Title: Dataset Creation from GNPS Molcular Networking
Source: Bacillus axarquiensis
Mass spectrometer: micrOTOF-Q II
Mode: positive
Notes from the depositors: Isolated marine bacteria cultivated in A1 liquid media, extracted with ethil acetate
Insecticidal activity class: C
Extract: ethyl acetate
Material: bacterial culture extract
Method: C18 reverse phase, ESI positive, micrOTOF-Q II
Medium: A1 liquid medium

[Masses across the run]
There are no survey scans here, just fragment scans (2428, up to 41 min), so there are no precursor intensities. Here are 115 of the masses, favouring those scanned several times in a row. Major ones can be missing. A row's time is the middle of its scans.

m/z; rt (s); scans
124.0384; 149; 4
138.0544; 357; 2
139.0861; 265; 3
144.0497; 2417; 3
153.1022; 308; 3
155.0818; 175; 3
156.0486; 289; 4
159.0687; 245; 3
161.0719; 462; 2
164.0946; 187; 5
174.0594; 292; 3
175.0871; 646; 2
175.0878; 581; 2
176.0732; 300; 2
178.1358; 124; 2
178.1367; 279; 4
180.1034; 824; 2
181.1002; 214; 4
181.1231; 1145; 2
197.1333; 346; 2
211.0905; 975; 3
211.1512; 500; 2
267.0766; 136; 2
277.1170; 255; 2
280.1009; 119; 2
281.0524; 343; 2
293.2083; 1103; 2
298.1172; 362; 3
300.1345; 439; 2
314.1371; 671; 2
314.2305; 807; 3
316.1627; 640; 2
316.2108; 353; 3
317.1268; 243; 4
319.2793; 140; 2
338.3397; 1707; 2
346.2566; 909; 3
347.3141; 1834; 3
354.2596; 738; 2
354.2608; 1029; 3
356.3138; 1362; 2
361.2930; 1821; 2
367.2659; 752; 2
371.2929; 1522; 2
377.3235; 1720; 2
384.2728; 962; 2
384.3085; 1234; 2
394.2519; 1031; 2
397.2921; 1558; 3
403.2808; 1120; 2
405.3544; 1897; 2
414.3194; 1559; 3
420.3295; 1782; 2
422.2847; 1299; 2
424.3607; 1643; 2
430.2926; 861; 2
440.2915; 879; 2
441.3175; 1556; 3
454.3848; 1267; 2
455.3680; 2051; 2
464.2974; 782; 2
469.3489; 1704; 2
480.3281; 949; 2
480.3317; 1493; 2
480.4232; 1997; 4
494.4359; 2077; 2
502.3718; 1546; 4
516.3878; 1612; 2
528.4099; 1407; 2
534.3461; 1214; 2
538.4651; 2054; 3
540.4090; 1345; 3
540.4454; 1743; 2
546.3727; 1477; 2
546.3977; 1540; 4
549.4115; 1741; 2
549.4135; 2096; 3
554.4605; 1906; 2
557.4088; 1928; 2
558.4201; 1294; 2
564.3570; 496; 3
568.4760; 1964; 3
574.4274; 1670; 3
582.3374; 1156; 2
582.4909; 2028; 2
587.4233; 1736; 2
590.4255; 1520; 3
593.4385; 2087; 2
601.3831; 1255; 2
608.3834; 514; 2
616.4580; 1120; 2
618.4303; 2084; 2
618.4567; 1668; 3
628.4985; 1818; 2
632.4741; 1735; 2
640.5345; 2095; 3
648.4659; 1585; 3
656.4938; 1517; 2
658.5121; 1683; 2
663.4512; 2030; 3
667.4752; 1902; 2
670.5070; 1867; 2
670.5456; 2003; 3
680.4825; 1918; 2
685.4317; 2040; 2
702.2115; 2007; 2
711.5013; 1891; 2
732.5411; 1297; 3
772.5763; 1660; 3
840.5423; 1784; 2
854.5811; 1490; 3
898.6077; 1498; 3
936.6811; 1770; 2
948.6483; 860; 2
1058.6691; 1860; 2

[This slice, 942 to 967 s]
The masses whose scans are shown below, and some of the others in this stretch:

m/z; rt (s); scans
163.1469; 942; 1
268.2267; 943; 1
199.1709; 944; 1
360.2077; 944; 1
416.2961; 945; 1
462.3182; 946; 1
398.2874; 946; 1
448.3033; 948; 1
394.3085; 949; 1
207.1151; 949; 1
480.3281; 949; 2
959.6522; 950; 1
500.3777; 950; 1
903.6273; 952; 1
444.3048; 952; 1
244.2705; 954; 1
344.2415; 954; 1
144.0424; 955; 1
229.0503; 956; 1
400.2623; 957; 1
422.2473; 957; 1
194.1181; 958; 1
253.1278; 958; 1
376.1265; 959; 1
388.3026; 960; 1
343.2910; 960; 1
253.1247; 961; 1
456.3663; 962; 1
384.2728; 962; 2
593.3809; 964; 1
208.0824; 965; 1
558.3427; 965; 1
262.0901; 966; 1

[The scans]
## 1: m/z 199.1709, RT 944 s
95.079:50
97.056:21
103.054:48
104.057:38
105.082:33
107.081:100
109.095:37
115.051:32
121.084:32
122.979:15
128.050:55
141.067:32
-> No formula scored well. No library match.

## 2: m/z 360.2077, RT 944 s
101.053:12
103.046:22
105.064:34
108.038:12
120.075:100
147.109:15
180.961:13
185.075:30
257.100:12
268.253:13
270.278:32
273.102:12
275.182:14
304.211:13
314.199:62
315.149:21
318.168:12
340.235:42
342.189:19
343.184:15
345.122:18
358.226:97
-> Losses from the precursor: NH3 to 343.184, C2H7N to 315.149. No formula scored well. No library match.

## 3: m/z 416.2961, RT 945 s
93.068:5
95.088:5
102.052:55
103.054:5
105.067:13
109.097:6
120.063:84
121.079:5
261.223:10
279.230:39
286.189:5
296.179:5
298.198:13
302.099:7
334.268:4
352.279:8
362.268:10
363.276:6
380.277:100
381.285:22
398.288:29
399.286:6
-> Ion C22H42NO6+, likely [M+H]+ of C22H41NO6; structure open. Confidence 0.87.
Peak assignments:
  398.288 C22H40NO5+ loss of H2O
  380.277 C22H38NO4+ loss of 2 H2O
  362.268 C22H36NO3+ loss of 3 H2O
  352.279 C21H38NO3+ loss of CH2O2 + H2O
  298.198 C16H28NO4+
  279.230 C18H31O2+
  93.068 C7H9+

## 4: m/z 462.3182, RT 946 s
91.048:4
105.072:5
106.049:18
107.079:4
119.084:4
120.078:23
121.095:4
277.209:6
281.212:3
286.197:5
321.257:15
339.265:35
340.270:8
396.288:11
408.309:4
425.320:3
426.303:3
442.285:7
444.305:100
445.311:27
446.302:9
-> The ion is C27H44NO5+. Confidence 0.92.
Peak assignments:
  444.305 C27H42NO4+ loss of H2O
  396.288 C26H38NO2+
  339.265 C24H35O+
  321.257 C24H33+
  286.197 C15H28NO4+
  119.084 C9H11+
  106.049 C3H8NO3+

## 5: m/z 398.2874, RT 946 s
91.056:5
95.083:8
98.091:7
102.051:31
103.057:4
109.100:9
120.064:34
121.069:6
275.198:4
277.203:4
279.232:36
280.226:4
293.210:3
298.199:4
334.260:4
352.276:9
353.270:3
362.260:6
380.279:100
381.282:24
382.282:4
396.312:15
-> Elutes with scan 3, and the two masses fit one molecule, C22H41NO6, as [M+H]+ there and [M+H-H2O]+ here. The ion is then C22H40NO5+.
Peak assignments:
  380.279 C22H38NO4+ loss of H2O
  334.260 C17H36NO5+ loss of C5H4
  279.232 C18H31O2+
  120.064 C4H10NO3+
  109.100 C8H13+

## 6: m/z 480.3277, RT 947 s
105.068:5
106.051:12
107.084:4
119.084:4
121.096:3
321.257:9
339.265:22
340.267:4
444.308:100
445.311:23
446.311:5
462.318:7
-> [M+H]+ of C27H45NO6; probably Ser-DCA, CC(CCC(=O)NC(CO)C(=O)O)C1CCC2C3CCC4CC(O)CCC4(C)C3CC(O)C12C or a near isomer. Confidence 0.81. Class: Steroids and steroid derivatives.
Peak assignments:
  462.318 C27H44NO5+ loss of H2O
  444.308 C27H42NO4+ loss of 2 H2O
  339.265 C24H35O+
  321.257 C24H33+
  106.051 C3H8NO3+
  105.068 C8H9+

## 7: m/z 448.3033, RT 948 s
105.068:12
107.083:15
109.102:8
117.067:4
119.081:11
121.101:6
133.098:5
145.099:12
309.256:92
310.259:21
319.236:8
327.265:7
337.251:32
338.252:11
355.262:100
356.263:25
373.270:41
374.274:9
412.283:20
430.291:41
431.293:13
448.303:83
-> Ion C26H42NO5+, likely [M+H]+ of C26H41NO5; structure open. Confidence 0.85. Class: Steroids and steroid derivatives.
Chance of each structure for C26H41NO5 [M+H]+:
  CC(CCC(=O)NCC(=O)O)C1CCC2C3CCC4CC(O)CCC4(C)C3CC(=O)C12C (in silico): 16%
  not listed: 84%
Peak assignments:
  448.303 C26H42NO5+ precursor
  430.291 C26H40NO4+ loss of H2O
  412.283 C26H38NO3+ loss of 2 H2O
  373.270 C24H37O3+ loss of C2H5NO2
  355.262 C24H35O2+ loss of C2H7NO3
  337.251 C24H33O+
  327.265 C23H35O+
  309.256 C23H33+
  145.099 C11H13+
  121.101 C9H13+
  109.102 C8H13+
  105.068 C8H9+

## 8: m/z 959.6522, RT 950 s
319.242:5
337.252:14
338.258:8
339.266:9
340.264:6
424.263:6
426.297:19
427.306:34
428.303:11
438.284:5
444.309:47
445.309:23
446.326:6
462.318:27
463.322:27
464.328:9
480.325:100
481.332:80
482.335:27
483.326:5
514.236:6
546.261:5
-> Appears at about the same time as scan 6, and together they fit one molecule, C27H45NO6, as [M+H]+ there and [2M+H]+ here. So this ion is probably C54H91N2O12+.
Peak assignments:
  546.261 C29H40NO9+
  446.326 C27H44NO4+
  444.309 C27H42NO4+
  438.284 C24H40NO6+
  426.297 C27H40NO3+
  340.264 C23H34NO+
  337.252 C24H33O+
  319.242 C24H31+

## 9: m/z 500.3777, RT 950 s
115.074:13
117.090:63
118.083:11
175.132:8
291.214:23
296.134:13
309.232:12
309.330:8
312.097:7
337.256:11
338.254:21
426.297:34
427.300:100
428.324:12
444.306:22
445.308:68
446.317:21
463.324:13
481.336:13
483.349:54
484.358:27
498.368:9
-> Losses from the precursor: NH3 to 483.349. No formula scored well. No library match.

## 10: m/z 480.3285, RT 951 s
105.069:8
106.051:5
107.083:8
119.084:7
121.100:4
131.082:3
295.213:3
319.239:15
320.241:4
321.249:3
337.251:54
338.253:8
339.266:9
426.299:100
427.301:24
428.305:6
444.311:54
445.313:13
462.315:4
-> Ion C27H46NO6+, likely [M+H]+ of C27H45NO6; structure open. Confidence 0.96. Class: Steroids and steroid derivatives.
Peak assignments:
  444.311 C27H42NO4+ loss of 2 H2O
  426.299 C27H40NO3+ loss of 3 H2O
  339.266 C24H35O+
  337.251 C24H33O+
  319.239 C24H31+
  121.100 C9H13+
  119.084 C9H11+
  107.083 C8H11+
  106.051 C3H8NO3+
  105.069 C8H9+

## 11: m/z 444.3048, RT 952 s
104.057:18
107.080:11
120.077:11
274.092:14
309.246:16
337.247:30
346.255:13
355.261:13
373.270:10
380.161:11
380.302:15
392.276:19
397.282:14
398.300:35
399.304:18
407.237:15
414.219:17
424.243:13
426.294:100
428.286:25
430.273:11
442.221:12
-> Losses from the precursor: H2O to 426.294, CH2O2 to 398.300. Candidate ion formulas, none certain: C22H42N3O6+ 0.18. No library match.

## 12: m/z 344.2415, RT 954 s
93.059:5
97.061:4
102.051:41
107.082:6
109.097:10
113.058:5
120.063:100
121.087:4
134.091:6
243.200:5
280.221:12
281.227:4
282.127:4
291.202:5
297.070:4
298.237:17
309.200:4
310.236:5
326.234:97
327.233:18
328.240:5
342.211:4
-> Ion C18H34NO5+, likely [M+H]+ of C18H33NO5; structure open. Confidence 0.91. Class: Carboxylic acids and derivatives.
Chance of each structure for C18H33NO5 [M+H]+:
  CCCCC(=O)CCCCCCCCC(=O)NC(C(=O)O)C(C)O (in silico): 11%
  not listed: 89%
Peak assignments:
  326.234 C18H32NO4+ loss of H2O
  298.237 C17H32NO3+ loss of CH2O2
  120.063 C4H10NO3+
  113.058 C6H9O2+

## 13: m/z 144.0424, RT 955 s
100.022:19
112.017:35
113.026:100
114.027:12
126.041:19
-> Losses from the precursor: CH4O to 112.017. Candidate ion formulas, none certain: C9H6NO+ 0.41. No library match.

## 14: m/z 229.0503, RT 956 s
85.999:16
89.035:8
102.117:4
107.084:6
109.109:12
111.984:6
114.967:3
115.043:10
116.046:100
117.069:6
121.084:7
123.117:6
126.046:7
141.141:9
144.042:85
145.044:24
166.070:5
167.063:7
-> No formula scored well. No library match.

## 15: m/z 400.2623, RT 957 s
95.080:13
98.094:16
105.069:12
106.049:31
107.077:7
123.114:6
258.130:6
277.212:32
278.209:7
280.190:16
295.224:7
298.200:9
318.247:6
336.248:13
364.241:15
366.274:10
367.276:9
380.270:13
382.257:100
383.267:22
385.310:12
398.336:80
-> Losses from the precursor: H2S to 366.274, 2 H2O to 364.241, CH2O2 + H2O to 336.248. Fragments with one fitting formula: 106.049 C3H8NO3+, 98.094 C6H12N+. No formula scored well. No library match.

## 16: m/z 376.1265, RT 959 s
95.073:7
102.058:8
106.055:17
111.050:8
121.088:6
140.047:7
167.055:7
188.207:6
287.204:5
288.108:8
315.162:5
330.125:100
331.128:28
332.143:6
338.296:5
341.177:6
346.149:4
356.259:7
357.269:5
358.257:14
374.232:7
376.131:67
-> Ion C21H18N3O4+, likely [M+H]+ of C21H17N3O4; structure open. A better scan would help confirm this. Confidence 0.87.
Chance of each structure for C21H17N3O4 [M+H]+:
  O=C(NC(Cc1ccc(O)cc1)C(=O)O)c1cc2c(cn1)[nH]c1ccccc12: 14%
  O=C(NC(Cc1ccc(O)cc1)C(=O)O)c1nccc2c1[nH]c1ccccc12 (in silico): 8%
  not listed: 78%
Peak assignments:
  376.131 C21H18N3O4+ precursor
  330.125 C20H16N3O2+ loss of CH2O2
  140.047 C10H6N+

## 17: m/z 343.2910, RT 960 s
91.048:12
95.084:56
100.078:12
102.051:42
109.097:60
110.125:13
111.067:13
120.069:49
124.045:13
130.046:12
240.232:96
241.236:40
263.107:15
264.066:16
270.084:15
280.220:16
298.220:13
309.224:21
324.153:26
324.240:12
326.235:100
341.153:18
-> Best ion formula, uncertain: C19H39N2O3+. A better scan would help confirm this. Some main peaks are unassigned, so the spectrum may be mixed.

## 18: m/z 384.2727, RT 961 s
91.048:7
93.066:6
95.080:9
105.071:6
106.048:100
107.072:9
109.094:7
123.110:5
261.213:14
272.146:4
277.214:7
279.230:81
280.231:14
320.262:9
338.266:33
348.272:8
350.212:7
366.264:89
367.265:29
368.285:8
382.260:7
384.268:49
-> Losses from the precursor: H2O to 366.264, CH2O2 to 338.266. Fragments with one fitting formula: 106.048 C3H8NO3+. No formula scored well. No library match.

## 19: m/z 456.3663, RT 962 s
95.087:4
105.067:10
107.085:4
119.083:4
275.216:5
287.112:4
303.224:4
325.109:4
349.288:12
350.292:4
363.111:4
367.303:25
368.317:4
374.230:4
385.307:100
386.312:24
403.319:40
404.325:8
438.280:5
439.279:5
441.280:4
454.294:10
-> The ion is C26H50NO5+. Confidence 0.99.
Peak assignments:
  403.319 C26H43O3+ loss of 2 H2O + NH3
  385.307 C26H41O2+
  107.085 C8H11+
  95.087 C7H11+

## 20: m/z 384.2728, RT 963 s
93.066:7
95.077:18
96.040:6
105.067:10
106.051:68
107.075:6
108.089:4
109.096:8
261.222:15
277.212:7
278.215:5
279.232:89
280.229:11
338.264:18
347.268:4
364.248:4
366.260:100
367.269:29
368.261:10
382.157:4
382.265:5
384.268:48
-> Ion C21H38NO5+; neutral C21H37NO5, RDBE 4; structure open.
Peak assignments:
  366.260 C21H36NO4+ loss of H2O
  338.264 C20H36NO3+ loss of CH2O2
  279.232 C18H31O2+
  277.212 C18H29O2+
  261.222 C18H29O+
  106.051 C3H8NO3+

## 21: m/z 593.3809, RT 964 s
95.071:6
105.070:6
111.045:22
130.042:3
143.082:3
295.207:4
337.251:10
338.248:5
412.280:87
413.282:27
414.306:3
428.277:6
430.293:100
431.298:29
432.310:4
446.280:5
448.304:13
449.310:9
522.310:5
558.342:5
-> Best ion formula, uncertain: C32H53N2O8+. Confidence 0.79.
Peak assignments:
  558.342 C32H48NO7+ loss of H2O + NH3
  448.304 C26H42NO5+
  430.293 C26H40NO4+
  428.277 C26H38NO4+
  412.280 C26H38NO3+
  111.045 C6H7O2+
  105.070 C8H9+

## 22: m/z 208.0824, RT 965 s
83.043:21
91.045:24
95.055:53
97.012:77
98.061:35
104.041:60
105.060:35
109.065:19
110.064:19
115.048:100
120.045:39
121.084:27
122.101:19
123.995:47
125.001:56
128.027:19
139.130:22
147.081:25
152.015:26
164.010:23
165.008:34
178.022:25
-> Fragments with one fitting formula: 115.048 C4H7N2O2+. No formula scored well. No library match.

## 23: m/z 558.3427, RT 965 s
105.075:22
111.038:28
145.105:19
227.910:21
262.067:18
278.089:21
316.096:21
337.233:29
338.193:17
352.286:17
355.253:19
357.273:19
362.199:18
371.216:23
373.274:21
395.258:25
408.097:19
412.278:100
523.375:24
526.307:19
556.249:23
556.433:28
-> No formula scored well. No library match.

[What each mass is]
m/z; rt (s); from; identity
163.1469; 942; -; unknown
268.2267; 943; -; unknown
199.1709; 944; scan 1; unknown
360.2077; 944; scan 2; unknown
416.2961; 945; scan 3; probably C22H41NO6 [M+H]+
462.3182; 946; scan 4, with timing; probably [M+H-H2O]+ of the molecule that gives 480.3281 (likely Ser-DCA or an isomer)
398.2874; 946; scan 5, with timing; probably [M+H-H2O]+ of the molecule that gives 416.2961 (C22H41NO6)
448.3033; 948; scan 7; probably C26H41NO5 [M+H]+
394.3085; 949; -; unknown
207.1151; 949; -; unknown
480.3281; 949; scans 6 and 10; likely Ser-DCA or an isomer, C27H45NO6 [M+H]+
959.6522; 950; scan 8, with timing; probably [2M+H]+ of the molecule that gives 480.3281 (likely Ser-DCA or an isomer)
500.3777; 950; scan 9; unknown
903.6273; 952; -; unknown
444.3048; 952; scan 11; unknown
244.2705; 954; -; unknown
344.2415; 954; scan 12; probably C18H33NO5 [M+H]+
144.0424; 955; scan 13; unknown
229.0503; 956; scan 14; unknown
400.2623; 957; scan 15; unknown
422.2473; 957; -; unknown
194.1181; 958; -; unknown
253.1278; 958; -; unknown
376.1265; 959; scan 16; probably C21H17N3O4 [M+H]+
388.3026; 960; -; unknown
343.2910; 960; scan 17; tentatively C19H39N2O3+ (the spectrum may be mixed)
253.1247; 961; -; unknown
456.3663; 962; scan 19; C26H50NO5+
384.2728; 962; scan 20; C21H38NO5+
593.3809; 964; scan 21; tentatively C32H53N2O8+
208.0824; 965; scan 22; unknown
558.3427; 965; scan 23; unknown
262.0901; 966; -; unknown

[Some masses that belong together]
- At 945 s, 2 masses probably come from one molecule, C22H41NO6: 416.2961 [M+H]+ and 398.2874 [M+H-H2O]+.
- At 949 s, 3 masses probably come from one molecule, likely Ser-DCA or an isomer (C27H45NO6): 480.3281 [M+H]+, 462.3182 [M+H-H2O]+ and 959.6522 [2M+H]+.